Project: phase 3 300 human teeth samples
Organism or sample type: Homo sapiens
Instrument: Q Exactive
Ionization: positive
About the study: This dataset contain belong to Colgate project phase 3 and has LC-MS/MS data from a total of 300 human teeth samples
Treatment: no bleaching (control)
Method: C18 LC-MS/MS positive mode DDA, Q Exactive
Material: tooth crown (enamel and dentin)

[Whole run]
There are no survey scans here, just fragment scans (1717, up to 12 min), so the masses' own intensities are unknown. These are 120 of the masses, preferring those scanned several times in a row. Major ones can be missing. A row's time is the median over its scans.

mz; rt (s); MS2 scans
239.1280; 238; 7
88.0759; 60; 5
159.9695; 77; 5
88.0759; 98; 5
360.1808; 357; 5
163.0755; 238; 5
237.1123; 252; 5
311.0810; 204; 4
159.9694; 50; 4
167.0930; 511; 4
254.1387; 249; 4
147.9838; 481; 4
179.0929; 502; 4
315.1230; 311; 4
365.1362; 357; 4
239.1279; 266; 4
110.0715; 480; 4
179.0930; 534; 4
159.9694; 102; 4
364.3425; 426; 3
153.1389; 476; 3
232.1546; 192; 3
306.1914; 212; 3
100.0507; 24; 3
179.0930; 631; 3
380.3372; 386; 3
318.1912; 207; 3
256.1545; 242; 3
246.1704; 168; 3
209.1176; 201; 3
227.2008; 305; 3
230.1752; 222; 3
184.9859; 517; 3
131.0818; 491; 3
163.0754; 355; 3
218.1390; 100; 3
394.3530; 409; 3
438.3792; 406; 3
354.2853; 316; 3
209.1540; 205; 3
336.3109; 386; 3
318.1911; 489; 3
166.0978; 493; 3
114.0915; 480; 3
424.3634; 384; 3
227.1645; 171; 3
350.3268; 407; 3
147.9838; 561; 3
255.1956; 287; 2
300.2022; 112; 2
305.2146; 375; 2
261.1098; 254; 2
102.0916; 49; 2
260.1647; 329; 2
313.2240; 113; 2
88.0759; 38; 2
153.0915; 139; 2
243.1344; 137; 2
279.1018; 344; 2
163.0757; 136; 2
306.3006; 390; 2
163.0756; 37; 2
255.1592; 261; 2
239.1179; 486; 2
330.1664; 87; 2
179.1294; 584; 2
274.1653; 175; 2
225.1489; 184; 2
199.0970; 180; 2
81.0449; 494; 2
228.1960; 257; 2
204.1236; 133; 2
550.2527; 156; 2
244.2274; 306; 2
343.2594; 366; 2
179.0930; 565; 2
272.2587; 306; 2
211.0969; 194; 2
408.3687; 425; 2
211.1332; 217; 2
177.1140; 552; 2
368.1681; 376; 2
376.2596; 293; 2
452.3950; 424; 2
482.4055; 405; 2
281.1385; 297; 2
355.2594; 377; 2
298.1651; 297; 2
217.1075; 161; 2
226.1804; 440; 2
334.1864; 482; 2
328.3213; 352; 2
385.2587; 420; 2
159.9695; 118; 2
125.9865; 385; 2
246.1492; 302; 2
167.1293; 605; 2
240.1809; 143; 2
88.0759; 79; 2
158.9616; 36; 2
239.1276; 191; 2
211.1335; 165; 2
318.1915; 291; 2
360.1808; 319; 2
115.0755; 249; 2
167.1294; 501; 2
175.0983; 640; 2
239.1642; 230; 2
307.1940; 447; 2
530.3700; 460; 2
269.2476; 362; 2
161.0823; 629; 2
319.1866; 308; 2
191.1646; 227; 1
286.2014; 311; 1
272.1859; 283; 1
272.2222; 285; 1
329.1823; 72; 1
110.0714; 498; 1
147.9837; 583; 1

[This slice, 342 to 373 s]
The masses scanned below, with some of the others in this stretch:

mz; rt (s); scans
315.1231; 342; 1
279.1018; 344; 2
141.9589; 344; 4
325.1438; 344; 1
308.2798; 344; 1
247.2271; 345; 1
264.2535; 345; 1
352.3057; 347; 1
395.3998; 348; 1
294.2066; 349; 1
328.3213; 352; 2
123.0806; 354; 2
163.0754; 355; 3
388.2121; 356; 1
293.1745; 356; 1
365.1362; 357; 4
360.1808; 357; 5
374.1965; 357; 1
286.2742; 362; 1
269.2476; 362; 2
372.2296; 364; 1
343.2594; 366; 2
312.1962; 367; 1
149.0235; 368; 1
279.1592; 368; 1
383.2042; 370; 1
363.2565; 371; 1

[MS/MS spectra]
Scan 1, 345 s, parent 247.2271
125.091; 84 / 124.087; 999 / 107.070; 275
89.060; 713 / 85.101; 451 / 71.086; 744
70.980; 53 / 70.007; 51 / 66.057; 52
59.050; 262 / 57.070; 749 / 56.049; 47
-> Peaks explained: 85.101 C6H13+, 71.086 C5H11+, 57.070 C4H9+. Composition C14H31O3+; not identified further. Class: Organooxygen compounds.

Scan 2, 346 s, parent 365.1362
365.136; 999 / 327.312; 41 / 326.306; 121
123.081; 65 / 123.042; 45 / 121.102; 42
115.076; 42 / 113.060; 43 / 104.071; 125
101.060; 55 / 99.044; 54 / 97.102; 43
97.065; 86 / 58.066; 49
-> Ion formula probably C20H22NaO5+. A better scan would help confirm this.
Ranked candidates for C20H22O5 [M+Na]+:
  CCOc1cc2c(cc1OCC)C(c1ccccc1OC)OC(=O)C2 19%
  2-(3,4-dipropoxybenzoyl)benzoic acid, CCCOc1ccc(C(=O)c2ccccc2C(=O)O)cc1OCCC 3%
  something else 78%

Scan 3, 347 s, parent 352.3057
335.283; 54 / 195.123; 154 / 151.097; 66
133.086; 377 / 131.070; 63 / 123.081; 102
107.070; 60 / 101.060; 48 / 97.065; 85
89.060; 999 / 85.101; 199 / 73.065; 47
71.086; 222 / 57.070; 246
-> [M+NH4]+ of C18H38O5; a weak lead is 2-[2-[2-(2-decoxyethoxy)ethoxy]ethoxy]ethanol, CCCCCCCCCCOCCOCCOCCOCCO or something close to it. Class: Organooxygen compounds.

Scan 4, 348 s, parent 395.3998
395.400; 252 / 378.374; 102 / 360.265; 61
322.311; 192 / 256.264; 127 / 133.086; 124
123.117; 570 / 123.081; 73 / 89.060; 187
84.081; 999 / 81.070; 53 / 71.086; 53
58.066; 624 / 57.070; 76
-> Fragments: 322.311 C21H40NO+, 123.117 C9H15+, 84.081 C5H10N+, 58.066 C3H8N+. [M+H]+ of C25H50N2O; a weak lead is N-(2,2,6,6-tetramethylpiperidin-4-yl)hexadecanamide, CCCCCCCCCCCCCCCC(=O)NC1CC(C)(C)NC(C)(C)C1 or something close to it. Class: Fatty Acyls.

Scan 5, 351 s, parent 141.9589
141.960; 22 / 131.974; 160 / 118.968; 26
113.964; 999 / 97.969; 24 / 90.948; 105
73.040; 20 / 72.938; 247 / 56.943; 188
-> Reads as inorganic or metal-containing ion.

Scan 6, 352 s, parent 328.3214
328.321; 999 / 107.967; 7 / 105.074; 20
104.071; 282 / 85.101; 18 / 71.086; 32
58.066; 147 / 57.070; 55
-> Peaks explained: 104.071 C4H10NO2+, 58.066 C3H8N+. [M+H]+ of C20H41NO2; probably carboxymethyl-hexadecyl-dimethylazanium, CCCCCCCCCCCCCCCC[N+](C)(C)CC(=O)[O-] or a near isomer. Class: Carboxylic acids and derivatives.

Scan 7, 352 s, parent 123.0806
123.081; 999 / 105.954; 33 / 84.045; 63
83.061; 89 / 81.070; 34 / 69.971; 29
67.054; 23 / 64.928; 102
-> Ion formula probably C8H11O+. A better scan would help confirm this.

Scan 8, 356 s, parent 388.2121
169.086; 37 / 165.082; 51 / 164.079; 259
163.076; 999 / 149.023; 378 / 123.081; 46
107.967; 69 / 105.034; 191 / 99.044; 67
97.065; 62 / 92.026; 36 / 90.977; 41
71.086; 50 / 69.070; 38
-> Peaks explained: 163.076 C10H11O2+, 149.023 C8H5O3+, 105.034 C7H5O+, 99.044 C5H7O2+, 97.065 C6H9O+, 71.086 C5H11+. Ion formula probably C22H30NO5+.

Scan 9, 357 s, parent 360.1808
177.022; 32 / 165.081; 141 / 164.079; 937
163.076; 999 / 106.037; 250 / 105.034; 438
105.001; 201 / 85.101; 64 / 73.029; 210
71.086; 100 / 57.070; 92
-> [M+NH4]+ of C20H22O5; probably Di(propylene glycol) dibenzoate, CC(COCC(C)OC(=O)c1ccccc1)OC(=O)c1ccccc1 or a near isomer. Class: Benzene and substituted derivatives. A better scan would help confirm this.
Ranked candidates for C20H22O5 [M+NH4]+:
  Di(propylene glycol) dibenzoate, CC(COCC(C)OC(=O)c1ccccc1)OC(=O)c1ccccc1 25%
  2-(2-benzoyloxypropoxy)propyl benzoate, CC(COC(=O)c1ccccc1)OCC(C)OC(=O)c1ccccc1 11%
  2-(1-benzoyloxypropan-2-yloxy)propyl benzoate, CC(COC(=O)c1ccccc1)OC(C)COC(=O)c1ccccc1 4%
  3-(3-benzoyloxypropoxy)propyl benzoate, O=C(OCCCOCCCOC(=O)c1ccccc1)c1ccccc1 4%
  something else 56%

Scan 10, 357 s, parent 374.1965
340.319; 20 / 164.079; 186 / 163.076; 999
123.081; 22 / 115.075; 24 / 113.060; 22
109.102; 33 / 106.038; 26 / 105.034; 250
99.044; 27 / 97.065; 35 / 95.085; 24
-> C21H28NO5+; most likely C21H24O5 as [M+NH4]+. No structure assigned. Class: Benzene and substituted derivatives.
Ranked candidates for C21H24O5 [M+NH4]+:
  CC(COC(C)C(C)OC(=O)c1ccccc1)OC(=O)c1ccccc1 (in silico) 16%
  something else 84%

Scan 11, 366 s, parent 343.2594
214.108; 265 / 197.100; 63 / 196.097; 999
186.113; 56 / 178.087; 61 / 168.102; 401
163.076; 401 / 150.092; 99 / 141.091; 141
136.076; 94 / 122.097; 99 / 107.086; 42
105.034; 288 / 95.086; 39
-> Peaks explained: 214.108 C10H16NO4+, 168.102 C9H14NO2+, 163.076 C10H11O2+, 105.034 C7H5O+. C18H35N2O4+; most likely C18H31NO4 as [M+NH4]+. No structure assigned.

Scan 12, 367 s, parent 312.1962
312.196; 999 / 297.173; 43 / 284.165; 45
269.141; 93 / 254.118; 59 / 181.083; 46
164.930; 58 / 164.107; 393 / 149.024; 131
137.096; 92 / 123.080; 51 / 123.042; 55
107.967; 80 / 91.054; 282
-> Assigned ions: 254.118 C16H16NO2+, 164.107 C10H14NO+, 137.096 C9H13O+, 91.054 C7H7+. [M+H]+ of C20H25NO2; a weak lead is CC1=CC(=O)C(C(C)C)=CC1=Nc1cc(C(C)C)c(O)cc1C or something close to it.
Ranked candidates for C20H25NO2 [M+H]+:
  CC1=CC(=O)C(C(C)C)=CC1=Nc1cc(C(C)C)c(O)cc1C 42%
  CC1=C(C)C(=Nc2c(C)c(C)c(O)c(C)c2C)C(C)=C(C)C1=O 5%
  something else 53%

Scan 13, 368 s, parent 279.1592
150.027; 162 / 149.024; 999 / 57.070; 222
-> [M+H]+ of C16H22O4; a weak lead is Dibutyl phthalate, CCCCOC(=O)c1ccccc1C(=O)OCCCC or something close to it. Class: Benzene and substituted derivatives.

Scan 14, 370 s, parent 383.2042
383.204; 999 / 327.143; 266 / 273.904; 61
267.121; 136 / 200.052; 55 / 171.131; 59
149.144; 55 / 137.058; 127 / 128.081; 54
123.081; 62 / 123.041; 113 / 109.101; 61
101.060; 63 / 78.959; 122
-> Fragment formulas: 327.143 C14H24NaO7+, 267.121 C12H20NaO5+, 137.058 C6H10NaO2+, 123.081 C8H11O+, 123.041 C5H8NaO2+, 101.060 C5H9O2+. Tentatively Tributyl citrate, CCCCOC(=O)CC(O)(CC(=O)OCCCC)C(=O)OCCCC (C18H32O7, [M+Na]+). Class: Carboxylic acids and derivatives.
Ranked candidates for C18H32O7 [M+Na]+:
  Tributyl citrate, CCCCOC(=O)CC(O)(CC(=O)OCCCC)C(=O)OCCCC 56%
  C#CCOCCOCCOCCOCCOCCC(=O)OC(C)(C)C 5%
  tris(2-methylpropyl) 2-hydroxypropane-1,2,3-tricarboxylate, CC(C)COC(=O)CC(O)(CC(=O)OCC(C)C)C(=O)OCC(C)C 5%
  something else 34%

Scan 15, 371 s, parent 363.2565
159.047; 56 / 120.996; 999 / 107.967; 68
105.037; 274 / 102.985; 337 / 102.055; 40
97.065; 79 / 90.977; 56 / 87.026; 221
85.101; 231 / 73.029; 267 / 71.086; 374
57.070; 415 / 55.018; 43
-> Assigned product ions: 120.996 C3H5O3S+, 105.037 C4H9OS+, 102.985 C3H3O2S+, 73.029 C3H5O2+, 71.086 C5H11+, 57.070 C4H9+. C19H39O4S+; most likely C19H38O4S as [M+H]+. No structure assigned.

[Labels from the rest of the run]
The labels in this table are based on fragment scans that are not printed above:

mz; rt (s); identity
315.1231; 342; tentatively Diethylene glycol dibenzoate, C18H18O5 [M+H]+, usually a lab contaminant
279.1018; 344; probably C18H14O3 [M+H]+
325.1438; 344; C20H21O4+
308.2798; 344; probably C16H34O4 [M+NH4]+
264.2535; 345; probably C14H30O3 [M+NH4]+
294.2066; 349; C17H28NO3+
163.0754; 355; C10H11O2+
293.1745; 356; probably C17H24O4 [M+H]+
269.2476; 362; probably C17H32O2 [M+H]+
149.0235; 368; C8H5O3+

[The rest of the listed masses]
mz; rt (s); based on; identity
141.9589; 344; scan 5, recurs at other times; probably an inorganic or metal-containing ion (perhaps background, or a peak's tail)
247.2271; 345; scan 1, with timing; probably [M+H]+ of the molecule that gives 264.2535 (C14H30O3)
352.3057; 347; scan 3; tentatively 2-[2-[2-(2-decoxyethoxy)ethoxy]ethoxy]ethanol or an isomer, C18H38O5 [M+NH4]+, usually a lab contaminant
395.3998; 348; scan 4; tentatively N-(2,2,6,6-tetramethylpiperidin-4-yl)hexadecanamide or an isomer, C25H50N2O [M+H]+, usually a lab contaminant
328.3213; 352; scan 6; likely carboxymethyl-hexadecyl-dimethylazanium or an isomer, C20H41NO2 [M+H]+, usually a lab contaminant
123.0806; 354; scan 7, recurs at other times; tentatively C8H11O+ (perhaps background, or a peak's tail)
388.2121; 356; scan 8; tentatively C22H30NO5+
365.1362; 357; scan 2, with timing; probably [M+Na]+ of the molecule that gives 360.1808 (likely Di(propylene glycol) dibenzoate or an isomer), usually a lab contaminant
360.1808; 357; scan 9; likely Di(propylene glycol) dibenzoate or an isomer, C20H22O5 [M+NH4]+, usually a lab contaminant
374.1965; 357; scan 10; probably C21H24O5 [M+NH4]+
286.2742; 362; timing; probably [M+NH4]+ of the molecule that gives 269.2476 (C17H32O2)
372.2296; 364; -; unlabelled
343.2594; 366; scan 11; probably C18H31NO4 [M+NH4]+
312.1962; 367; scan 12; tentatively CC1=CC(=O)C(C(C)C)=CC1=Nc1cc(C(C)C)c(O)cc1C or an isomer, C20H25NO2 [M+H]+
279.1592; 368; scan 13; tentatively Dibutyl phthalate or an isomer, C16H22O4 [M+H]+, usually a lab contaminant
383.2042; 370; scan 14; tentatively Tributyl citrate, C18H32O7 [M+Na]+, usually a lab contaminant
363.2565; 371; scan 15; probably C19H38O4S [M+H]+

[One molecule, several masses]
- At 345 s, 2 masses probably come from one molecule, C14H30O3: 264.2535 [M+NH4]+ and 247.2271 [M+H]+.
- At 357 s, 2 masses probably come from one molecule, likely Di(propylene glycol) dibenzoate or an isomer (C20H22O5), usually a lab contaminant: 360.1808 [M+NH4]+ and 365.1362 [M+Na]+.
- At 362 s, 2 masses probably come from one molecule, C17H32O2: 269.2476 [M+H]+ and 286.2742 [M+NH4]+.